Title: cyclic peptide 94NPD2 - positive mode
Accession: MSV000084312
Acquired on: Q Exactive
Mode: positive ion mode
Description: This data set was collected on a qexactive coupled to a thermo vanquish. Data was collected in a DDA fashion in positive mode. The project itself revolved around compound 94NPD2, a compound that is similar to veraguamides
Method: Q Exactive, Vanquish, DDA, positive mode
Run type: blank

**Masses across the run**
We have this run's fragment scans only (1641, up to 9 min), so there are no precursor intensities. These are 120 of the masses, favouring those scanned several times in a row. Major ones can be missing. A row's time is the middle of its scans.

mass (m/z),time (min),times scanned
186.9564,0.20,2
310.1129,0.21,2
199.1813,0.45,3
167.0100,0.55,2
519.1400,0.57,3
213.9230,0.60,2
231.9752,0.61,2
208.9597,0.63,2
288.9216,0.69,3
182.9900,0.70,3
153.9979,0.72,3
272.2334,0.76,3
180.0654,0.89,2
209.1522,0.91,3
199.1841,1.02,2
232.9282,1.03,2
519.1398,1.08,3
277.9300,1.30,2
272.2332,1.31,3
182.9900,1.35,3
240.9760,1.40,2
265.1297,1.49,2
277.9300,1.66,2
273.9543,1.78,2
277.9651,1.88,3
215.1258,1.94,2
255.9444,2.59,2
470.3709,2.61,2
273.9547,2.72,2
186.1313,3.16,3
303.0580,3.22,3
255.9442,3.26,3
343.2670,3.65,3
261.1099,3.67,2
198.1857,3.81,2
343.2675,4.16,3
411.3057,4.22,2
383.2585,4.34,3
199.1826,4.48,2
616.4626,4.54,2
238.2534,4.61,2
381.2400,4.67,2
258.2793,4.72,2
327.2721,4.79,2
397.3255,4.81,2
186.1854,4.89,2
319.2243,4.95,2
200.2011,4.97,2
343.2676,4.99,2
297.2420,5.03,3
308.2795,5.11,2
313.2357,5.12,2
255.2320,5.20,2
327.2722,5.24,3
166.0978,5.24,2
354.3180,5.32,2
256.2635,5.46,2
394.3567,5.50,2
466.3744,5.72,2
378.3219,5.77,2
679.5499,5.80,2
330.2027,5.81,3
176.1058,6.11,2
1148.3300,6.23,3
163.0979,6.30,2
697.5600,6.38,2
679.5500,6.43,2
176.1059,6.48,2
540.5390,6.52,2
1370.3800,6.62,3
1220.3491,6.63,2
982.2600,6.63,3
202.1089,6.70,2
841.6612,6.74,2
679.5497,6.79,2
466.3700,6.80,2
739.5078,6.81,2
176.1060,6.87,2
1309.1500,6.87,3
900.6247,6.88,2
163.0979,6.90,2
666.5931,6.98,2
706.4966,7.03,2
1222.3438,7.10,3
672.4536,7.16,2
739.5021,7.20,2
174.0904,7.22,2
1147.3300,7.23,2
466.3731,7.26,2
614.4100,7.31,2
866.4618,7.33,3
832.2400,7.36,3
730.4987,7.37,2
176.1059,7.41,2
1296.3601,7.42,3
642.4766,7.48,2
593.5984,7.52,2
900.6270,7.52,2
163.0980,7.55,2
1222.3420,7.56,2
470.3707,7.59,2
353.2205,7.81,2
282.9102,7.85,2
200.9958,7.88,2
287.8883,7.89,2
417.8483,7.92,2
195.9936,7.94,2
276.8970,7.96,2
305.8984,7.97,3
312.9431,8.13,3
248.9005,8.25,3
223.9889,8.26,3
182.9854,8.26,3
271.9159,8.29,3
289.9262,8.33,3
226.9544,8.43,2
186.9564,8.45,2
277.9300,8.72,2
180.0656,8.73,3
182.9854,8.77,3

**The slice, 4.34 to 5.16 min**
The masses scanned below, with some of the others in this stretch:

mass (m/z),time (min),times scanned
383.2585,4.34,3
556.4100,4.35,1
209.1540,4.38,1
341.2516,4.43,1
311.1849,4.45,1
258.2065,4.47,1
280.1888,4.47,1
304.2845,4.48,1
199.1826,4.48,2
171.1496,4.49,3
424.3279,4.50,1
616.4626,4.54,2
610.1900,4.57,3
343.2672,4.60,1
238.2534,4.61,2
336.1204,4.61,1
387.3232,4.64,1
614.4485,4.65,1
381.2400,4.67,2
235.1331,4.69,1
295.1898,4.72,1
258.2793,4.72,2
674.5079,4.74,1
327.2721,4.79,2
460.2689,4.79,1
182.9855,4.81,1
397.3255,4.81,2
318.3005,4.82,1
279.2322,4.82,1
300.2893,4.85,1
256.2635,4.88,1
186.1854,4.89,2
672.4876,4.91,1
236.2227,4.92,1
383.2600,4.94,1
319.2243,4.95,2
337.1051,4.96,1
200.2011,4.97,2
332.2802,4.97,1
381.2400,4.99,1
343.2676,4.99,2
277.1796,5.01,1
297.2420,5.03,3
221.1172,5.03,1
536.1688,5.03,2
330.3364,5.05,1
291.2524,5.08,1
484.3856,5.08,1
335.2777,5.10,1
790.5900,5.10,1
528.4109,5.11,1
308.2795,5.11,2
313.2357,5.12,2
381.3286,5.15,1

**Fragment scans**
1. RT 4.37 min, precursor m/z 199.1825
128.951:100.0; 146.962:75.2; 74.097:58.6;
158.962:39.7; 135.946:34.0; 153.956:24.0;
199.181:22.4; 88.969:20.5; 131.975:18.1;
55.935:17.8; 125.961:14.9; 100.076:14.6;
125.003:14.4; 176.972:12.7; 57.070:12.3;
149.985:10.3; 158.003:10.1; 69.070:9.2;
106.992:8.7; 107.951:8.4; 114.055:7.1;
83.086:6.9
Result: Best ion formula, uncertain: C11H23N2O+. This scan alone may not settle the call. Much of the strong signal is not assigned to this ion.

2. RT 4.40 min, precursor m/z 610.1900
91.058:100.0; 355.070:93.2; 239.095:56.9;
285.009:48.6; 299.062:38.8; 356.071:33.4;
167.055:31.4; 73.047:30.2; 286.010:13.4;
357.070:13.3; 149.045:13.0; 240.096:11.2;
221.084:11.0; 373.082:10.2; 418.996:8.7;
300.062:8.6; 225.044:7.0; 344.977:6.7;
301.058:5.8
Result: Reads as siloxane background ion.

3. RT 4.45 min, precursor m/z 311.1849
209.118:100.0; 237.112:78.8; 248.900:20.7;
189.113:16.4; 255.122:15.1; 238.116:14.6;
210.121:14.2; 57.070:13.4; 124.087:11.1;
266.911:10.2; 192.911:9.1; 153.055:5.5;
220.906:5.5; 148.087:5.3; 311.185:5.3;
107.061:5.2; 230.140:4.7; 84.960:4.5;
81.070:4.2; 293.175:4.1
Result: Best ion formula, uncertain: C17H27O5+.
Peaks: m/z 311.185 C17H27O5+ (precursor) | m/z 293.175 C17H25O4+ (loss of H2O) | m/z 255.122 C13H19O5+ (loss of C4H8) | m/z 237.112 C13H17O4+ (loss of C4H10O) | m/z 209.118 C12H17O3+ (loss of C5H10O2) | m/z 189.113 C9H17O4+ (loss of C8H10O) | m/z 153.055 C8H9O3+ (loss of C9H18O2) | m/z 81.070 C6H9+ | m/z 57.070 C4H9+

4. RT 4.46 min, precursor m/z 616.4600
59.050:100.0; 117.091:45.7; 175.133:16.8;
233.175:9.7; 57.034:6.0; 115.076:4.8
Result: Likely PPG (10), CC(O)COC(C)COC(C)COC(C)COC(C)COC(C)COC(C)COC(C)COC(C)COC(C)CO (C30H62O11, [M+NH4]+). Class: Organooxygen compounds.
Ranked candidates for C30H62O11 [M+NH4]+: PPG (10), CC(O)COC(C)COC(C)COC(C)COC(C)COC(C)COC(C)COC(C)COC(C)COC(C)CO 81% | CC(O)COC(C)COC(C)COC(C)COC(C)COCC(C)OCC(C)OCC(C)OCC(C)OCC(C)O 6% | not listed 13%
Peaks: m/z 233.175 C12H25O4+ | m/z 175.133 C9H19O3+ | m/z 117.091 C6H13O2+ | m/z 115.076 C6H11O2+ | m/z 59.050 C3H7O+ | m/z 57.034 C3H5O+

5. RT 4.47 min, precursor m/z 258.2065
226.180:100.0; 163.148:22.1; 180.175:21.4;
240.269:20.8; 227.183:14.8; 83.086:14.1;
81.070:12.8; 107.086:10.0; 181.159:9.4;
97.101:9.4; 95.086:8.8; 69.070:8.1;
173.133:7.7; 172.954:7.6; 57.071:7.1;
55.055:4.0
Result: Likely formula C14H27NO3 ([M+H]+, ion C14H28NO3+).
Peaks: m/z 226.180 C13H24NO2+ (loss of CH4O) | m/z 181.159 C12H21O+ (loss of C2H7NO2) | m/z 180.175 C12H22N+ (loss of C2H6O3) | m/z 173.133 C13H17+ | m/z 163.148 C12H19+ | m/z 107.086 C8H11+ | m/z 97.101 C7H13+ (loss of C7H15NO3) | m/z 95.086 C7H11+ (loss of C7H17NO3) | m/z 83.086 C6H11+ (loss of C8H17NO3) | m/z 81.070 C6H9+ (loss of C8H19NO3) | m/z 69.070 C5H9+ (loss of C9H19NO3) | m/z 57.071 C4H9+ | m/z 55.055 C4H7+

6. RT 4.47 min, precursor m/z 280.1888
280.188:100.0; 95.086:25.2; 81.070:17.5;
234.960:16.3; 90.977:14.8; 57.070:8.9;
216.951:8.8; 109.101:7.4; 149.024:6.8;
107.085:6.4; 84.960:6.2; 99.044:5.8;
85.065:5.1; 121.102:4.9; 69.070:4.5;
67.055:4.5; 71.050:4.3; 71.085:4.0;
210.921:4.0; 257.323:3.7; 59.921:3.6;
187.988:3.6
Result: Elutes with scan 5, and the two masses fit one molecule, C14H27NO3, as [M+H]+ there and [M+Na]+ here. That would make the ion C14H27NNaO3+.
Peaks: m/z 280.188 C14H27NNaO3+ (precursor) | m/z 121.102 C9H13+ | m/z 109.101 C8H13+ (loss of C6H14NNaO3) | m/z 107.085 C8H11+ | m/z 99.044 C5H7O2+ (loss of C9H20NNaO) | m/z 95.086 C7H11+ (loss of C7H16NNaO3) | m/z 85.065 C5H9O+ (loss of C9H18NNaO2) | m/z 81.070 C6H9+ (loss of C8H18NNaO3) | m/z 71.085 C5H11+ | m/z 71.050 C4H7O+ | m/z 69.070 C5H9+ | m/z 67.055 C5H7+ | m/z 57.070 C4H9+

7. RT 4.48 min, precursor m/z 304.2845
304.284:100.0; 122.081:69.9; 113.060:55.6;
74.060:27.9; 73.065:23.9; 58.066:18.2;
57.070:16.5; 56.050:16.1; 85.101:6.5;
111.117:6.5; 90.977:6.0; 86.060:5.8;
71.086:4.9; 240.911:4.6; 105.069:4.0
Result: Likely formula C17H37NO3 ([M+H]+, ion C17H38NO3+). Class: Organonitrogen compounds.
Ranked candidates for C17H37NO3 [M+H]+: N,N-bis(2-hydroxyethyl)tridecan-1-amine oxide, CCCCCCCCCCCCC[N+]([O-])(CCO)CCO 49% | not listed 51%
Peaks: m/z 304.284 C17H38NO3+ (precursor) | m/z 122.081 C4H12NO3+ (loss of C13H26) | m/z 113.060 C6H9O2+ | m/z 111.117 C8H15+ | m/z 105.069 C8H9+ | m/z 86.060 C4H8NO+ | m/z 85.101 C6H13+ | m/z 74.060 C3H8NO+ | m/z 73.065 C4H9O+ | m/z 71.086 C5H11+ | m/z 58.066 C3H8N+ | m/z 57.070 C4H9+ | m/z 56.050 C3H6N+

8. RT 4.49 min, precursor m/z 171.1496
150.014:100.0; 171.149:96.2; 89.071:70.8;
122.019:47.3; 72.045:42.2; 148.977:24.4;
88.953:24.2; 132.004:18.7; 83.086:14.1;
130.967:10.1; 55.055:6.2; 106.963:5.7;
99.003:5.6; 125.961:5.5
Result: Ion formula C9H19N2O+; adduct and structure open. This scan alone may not settle the call. Much of the strong signal is not assigned to this ion.

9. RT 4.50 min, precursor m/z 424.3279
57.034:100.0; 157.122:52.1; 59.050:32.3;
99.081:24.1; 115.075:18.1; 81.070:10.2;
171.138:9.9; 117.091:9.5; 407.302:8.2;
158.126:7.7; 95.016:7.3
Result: Tentatively C=CCOCC(C)OCC(C)OCC(C)OCC(C)OCC(C)OCC(C)O (C21H42O7, [M+NH4]+). Class: Organooxygen compounds.
Ranked candidates for C21H42O7 [M+NH4]+: C=CCOCC(C)OCC(C)OCC(C)OCC(C)OCC(C)OCC(C)O 60% | C=CCOC(C)COC(C)COC(C)COC(C)COC(C)COC(C)CO (in silico) 3% | not listed 37%
Peaks: m/z 407.302 C21H43O7+ (loss of NH3) | m/z 171.138 C10H19O2+ | m/z 157.122 C9H17O2+ | m/z 117.091 C6H13O2+ | m/z 115.075 C6H11O2+ | m/z 99.081 C6H11O+ | m/z 81.070 C6H9+ | m/z 59.050 C3H7O+ | m/z 57.034 C3H5O+

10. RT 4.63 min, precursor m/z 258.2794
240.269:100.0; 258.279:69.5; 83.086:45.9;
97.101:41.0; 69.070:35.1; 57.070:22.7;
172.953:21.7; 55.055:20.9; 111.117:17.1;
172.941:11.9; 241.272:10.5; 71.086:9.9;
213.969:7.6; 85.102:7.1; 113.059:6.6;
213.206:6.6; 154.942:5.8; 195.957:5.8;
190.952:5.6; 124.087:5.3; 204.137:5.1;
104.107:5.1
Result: Likely formula C16H35NO ([M+H]+, ion C16H36NO+).
Ranked candidates for C16H35NO [M+H]+: 1-aminohexadecan-2-ol, CCCCCCCCCCCCCCC(O)CN 22% | CCCCCCCCCCCCC(O)CCCN (in silico) 3% | not listed 75%
Peaks: m/z 258.279 C16H36NO+ (precursor) | m/z 240.269 C16H34N+ (loss of H2O) | m/z 111.117 C8H15+ | m/z 104.107 C5H14NO+ (loss of C11H22) | m/z 97.101 C7H13+ | m/z 85.102 C6H13+ (loss of C10H23NO) | m/z 83.086 C6H11+ | m/z 71.086 C5H11+ (loss of C11H25NO) | m/z 69.070 C5H9+ | m/z 57.070 C4H9+ | m/z 55.055 C4H7+

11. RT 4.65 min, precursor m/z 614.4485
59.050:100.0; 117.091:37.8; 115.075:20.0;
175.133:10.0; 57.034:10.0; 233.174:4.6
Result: Likely formula C30H60O11 ([M+NH4]+, ion C30H64NO11+). Class: Organooxygen compounds.
Ranked candidates for C30H60O11 [M+NH4]+: CC(O)COC(C)COC(C)COC(C)COC(C)COC(C)COC(C)COC(C)COC(C)COCC1CO1 (in silico) 16% | CC(CO)OCC(C)OCC(C)OCC(C)OCC(C)OCC(C)OCC(C)OCC(C)OCC(C)OCC1CO1 (in silico) 6% | not listed 78%
Peaks: m/z 233.174 C12H25O4+ | m/z 175.133 C9H19O3+ | m/z 117.091 C6H13O2+ | m/z 115.075 C6H11O2+ | m/z 59.050 C3H7O+ | m/z 57.034 C3H5O+

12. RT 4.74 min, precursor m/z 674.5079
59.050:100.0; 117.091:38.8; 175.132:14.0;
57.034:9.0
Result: Best structure, with high confidence: PPG (11), CC(O)COC(C)COC(C)COC(C)COC(C)COC(C)COC(C)COC(C)COC(C)COC(C)COC(C)CO (C33H68O12, [M+NH4]+). Class: Organooxygen compounds.
Ranked candidates for C33H68O12 [M+NH4]+: PPG (11), CC(O)COC(C)COC(C)COC(C)COC(C)COC(C)COC(C)COC(C)COC(C)COC(C)COC(C)CO 94% | not listed 6%
Peaks: m/z 175.132 C9H19O3+ | m/z 117.091 C6H13O2+ | m/z 59.050 C3H7O+ | m/z 57.034 C3H5O+

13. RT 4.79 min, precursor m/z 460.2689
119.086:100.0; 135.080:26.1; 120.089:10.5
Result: Not annotated.

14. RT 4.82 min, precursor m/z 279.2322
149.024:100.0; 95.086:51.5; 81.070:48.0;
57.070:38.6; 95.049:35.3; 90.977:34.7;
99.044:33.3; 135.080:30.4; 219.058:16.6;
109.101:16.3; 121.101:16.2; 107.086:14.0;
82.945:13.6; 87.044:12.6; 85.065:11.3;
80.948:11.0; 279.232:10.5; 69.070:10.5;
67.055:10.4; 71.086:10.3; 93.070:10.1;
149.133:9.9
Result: Best ion formula, uncertain: C18H31O2+. This scan alone may not settle the call.
Peaks: m/z 279.232 C18H31O2+ (precursor) | m/z 149.133 C11H17+ (loss of C7H14O2) | m/z 135.080 C9H11O+ (loss of C9H20O) | m/z 121.101 C9H13+ (loss of C9H18O2) | m/z 109.101 C8H13+ (loss of C10H18O2) | m/z 107.086 C8H11+ (loss of C10H20O2) | m/z 99.044 C5H7O2+ (loss of C13H24) | m/z 95.086 C7H11+ (loss of C11H20O2) | m/z 95.049 C6H7O+ (loss of C12H24O) | m/z 93.070 C7H9+ (loss of C11H22O2) | m/z 87.044 C4H7O2+ (loss of C14H24) | m/z 85.065 C5H9O+ (loss of C13H22O) | m/z 81.070 C6H9+ (loss of C12H22O2) | m/z 71.086 C5H11+ | m/z 69.070 C5H9+ | m/z 67.055 C5H7+ | m/z 57.070 C4H9+

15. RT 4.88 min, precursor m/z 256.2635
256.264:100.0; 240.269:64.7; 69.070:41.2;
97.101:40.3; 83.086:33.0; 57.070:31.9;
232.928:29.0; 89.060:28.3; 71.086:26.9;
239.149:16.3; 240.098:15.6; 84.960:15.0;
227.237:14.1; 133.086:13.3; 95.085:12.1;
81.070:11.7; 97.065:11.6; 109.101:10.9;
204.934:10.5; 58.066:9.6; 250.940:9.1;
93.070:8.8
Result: Likely formula C16H33NO ([M+H]+, ion C16H34NO+).
Peaks: m/z 256.264 C16H34NO+ (precursor) | m/z 227.237 C15H31O+ (loss of CH3N) | m/z 109.101 C8H13+ | m/z 97.101 C7H13+ (loss of C9H21NO) | m/z 97.065 C6H9O+ | m/z 95.085 C7H11+ | m/z 93.070 C7H9+ | m/z 83.086 C6H11+ (loss of C10H23NO) | m/z 81.070 C6H9+ | m/z 71.086 C5H11+ (loss of C11H23NO) | m/z 69.070 C5H9+ (loss of C11H25NO) | m/z 58.066 C3H8N+ (loss of C13H26O) | m/z 57.070 C4H9+ (loss of C12H25NO)

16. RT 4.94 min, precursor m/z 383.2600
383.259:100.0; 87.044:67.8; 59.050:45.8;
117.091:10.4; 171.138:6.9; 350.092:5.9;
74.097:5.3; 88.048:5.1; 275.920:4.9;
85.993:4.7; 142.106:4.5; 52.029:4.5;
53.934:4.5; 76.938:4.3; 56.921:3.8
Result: Candidate ion formulas, none certain: C25H35O3+, score 0.59. Assuming C25H35O3+: assigned ions: 171.138 C10H19O2+, 117.091 C6H13O2+, 87.044 C4H7O2+, 59.050 C3H7O+.

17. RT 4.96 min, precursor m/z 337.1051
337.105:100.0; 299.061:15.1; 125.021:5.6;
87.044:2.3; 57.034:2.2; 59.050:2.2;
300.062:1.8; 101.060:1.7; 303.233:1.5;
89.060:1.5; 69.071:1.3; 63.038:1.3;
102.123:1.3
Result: Fragments with one fitting formula: 89.060 C4H9O2+, 87.044 C4H7O2+, 69.071 C5H9+, 59.050 C3H7O+, 57.034 C3H5O+.

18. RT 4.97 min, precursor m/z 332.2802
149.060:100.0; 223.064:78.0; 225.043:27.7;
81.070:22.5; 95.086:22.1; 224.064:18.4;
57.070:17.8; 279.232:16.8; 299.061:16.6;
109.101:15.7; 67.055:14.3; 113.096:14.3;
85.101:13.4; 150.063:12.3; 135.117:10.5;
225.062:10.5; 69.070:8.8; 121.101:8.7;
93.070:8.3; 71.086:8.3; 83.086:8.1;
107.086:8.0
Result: Reads as siloxane background ion.

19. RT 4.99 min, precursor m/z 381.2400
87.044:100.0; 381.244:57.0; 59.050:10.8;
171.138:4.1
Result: Candidate ion formulas, none certain: C18H38O6P+, score 0.39. Fragments with one fitting formula: 87.044 C4H7O2+, 59.050 C3H7O+.

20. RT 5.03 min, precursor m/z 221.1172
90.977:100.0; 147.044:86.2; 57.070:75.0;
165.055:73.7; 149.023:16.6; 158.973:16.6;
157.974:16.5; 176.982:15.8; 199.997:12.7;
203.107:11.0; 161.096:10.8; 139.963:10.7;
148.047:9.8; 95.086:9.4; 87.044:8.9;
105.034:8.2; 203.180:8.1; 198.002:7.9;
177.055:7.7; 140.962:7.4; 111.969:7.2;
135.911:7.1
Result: Likely formula C13H16O3 ([M+H]+, ion C13H17O3+).
Ranked candidates for C13H16O3 [M+H]+: 3-(3-tert-butyl-4-hydroxyphenyl)prop-2-enoic acid, CC(C)(C)c1cc(C=CC(=O)O)ccc1O 41% | 3-(5-tert-butyl-2-hydroxyphenyl)prop-2-enoic acid, CC(C)(C)c1ccc(O)c(C=CC(=O)O)c1 6% | not listed 53%
Peaks: m/z 203.107 C13H15O2+ (loss of H2O) | m/z 177.055 C10H9O3+ (loss of C3H8) | m/z 165.055 C9H9O3+ (loss of C4H8) | m/z 161.096 C11H13O+ (loss of C2H4O2) | m/z 149.023 C8H5O3+ (loss of C5H12) | m/z 147.044 C9H7O2+ (loss of C4H10O) | m/z 105.034 C7H5O+ (loss of C6H12O2) | m/z 95.086 C7H11+ (loss of C6H6O3) | m/z 87.044 C4H7O2+ (loss of C9H10O) | m/z 57.070 C4H9+ (loss of C9H8O3)

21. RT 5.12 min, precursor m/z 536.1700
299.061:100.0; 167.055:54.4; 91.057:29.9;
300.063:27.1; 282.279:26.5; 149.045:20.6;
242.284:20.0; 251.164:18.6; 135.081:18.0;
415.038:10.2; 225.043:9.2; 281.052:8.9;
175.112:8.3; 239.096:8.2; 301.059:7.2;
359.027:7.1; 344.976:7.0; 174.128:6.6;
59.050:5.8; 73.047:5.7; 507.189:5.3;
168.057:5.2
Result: Reads as siloxane background ion.

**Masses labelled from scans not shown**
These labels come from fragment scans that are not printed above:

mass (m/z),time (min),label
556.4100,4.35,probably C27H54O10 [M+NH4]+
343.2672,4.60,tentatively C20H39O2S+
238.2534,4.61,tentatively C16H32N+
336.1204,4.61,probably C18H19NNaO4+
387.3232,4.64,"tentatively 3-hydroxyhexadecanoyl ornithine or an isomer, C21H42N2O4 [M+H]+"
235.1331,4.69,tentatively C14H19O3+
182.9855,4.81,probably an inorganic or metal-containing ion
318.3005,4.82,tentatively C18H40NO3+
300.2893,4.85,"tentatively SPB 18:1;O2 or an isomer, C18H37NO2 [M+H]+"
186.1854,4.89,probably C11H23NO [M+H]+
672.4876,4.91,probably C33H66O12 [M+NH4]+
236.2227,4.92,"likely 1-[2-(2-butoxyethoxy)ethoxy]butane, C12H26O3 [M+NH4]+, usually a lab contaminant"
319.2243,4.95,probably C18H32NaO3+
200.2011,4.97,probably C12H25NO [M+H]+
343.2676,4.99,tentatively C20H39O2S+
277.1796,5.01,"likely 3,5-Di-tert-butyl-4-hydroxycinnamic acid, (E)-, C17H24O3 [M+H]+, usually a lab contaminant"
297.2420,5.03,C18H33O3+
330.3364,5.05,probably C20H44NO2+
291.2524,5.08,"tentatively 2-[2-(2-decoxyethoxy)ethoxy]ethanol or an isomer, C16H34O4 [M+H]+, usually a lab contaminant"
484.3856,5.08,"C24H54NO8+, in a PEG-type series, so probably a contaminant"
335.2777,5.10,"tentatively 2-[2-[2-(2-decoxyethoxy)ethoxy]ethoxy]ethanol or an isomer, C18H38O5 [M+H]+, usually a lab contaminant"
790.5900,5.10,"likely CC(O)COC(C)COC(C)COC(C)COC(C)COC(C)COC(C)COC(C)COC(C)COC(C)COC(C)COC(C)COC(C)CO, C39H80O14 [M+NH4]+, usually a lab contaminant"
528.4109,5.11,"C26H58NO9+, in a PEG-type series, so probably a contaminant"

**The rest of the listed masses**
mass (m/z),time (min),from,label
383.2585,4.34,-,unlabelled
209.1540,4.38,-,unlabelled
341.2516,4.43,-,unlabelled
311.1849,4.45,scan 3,tentatively C17H27O5+
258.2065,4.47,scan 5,probably C14H27NO3 [M+H]+
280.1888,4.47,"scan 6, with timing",probably [M+Na]+ of the molecule that gives 258.2065 (C14H27NO3)
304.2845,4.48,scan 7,probably C17H37NO3 [M+H]+
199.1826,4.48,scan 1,tentatively C11H23N2O+ (the spectrum may be mixed)
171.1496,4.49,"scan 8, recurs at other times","probably C9H19N2O+ (the spectrum may be mixed) (perhaps background, or a peak's tail)"
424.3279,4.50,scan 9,"tentatively C=CCOCC(C)OCC(C)OCC(C)OCC(C)OCC(C)OCC(C)O, C21H42O7 [M+NH4]+, usually a lab contaminant"
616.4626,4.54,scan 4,"likely PPG (10), C30H62O11 [M+NH4]+, usually a lab contaminant"
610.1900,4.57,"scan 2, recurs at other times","probably a siloxane background ion (perhaps background, or a peak's tail)"
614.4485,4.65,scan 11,probably C30H60O11 [M+NH4]+
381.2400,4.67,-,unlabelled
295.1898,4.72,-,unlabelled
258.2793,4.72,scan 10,probably C16H35NO [M+H]+
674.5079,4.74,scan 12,"PPG (11), C33H68O12 [M+NH4]+, usually a lab contaminant"
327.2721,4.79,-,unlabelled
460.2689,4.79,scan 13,unlabelled
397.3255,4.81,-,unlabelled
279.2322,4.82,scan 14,tentatively C18H31O2+
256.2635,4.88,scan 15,probably C16H33NO [M+H]+
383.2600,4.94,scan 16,unlabelled
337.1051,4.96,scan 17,unlabelled
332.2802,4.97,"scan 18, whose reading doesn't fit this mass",unlabelled
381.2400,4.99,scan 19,unlabelled
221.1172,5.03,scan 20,probably C13H16O3 [M+H]+
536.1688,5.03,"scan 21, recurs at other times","probably a siloxane background ion (perhaps background, or a peak's tail)"
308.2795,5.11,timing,"probably [M+NH4]+ of the molecule that gives 291.2524 (tentatively 2-[2-(2-decoxyethoxy)ethoxy]ethanol or an isomer), usually a lab contaminant"
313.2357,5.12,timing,"probably [M+Na]+ of the molecule that gives 291.2524 (tentatively 2-[2-(2-decoxyethoxy)ethoxy]ethanol or an isomer), usually a lab contaminant"
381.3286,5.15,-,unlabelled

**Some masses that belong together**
- At 4.47 min, 2 masses probably come from one molecule, C14H27NO3: 258.2065 [M+H]+ and 280.1888 [M+Na]+.
- At 5.08 min, 3 masses probably come from one molecule, tentatively 2-[2-(2-decoxyethoxy)ethoxy]ethanol or an isomer (C16H34O4), usually a lab contaminant: 291.2524 [M+H]+, 313.2357 [M+Na]+ and 308.2795 [M+NH4]+.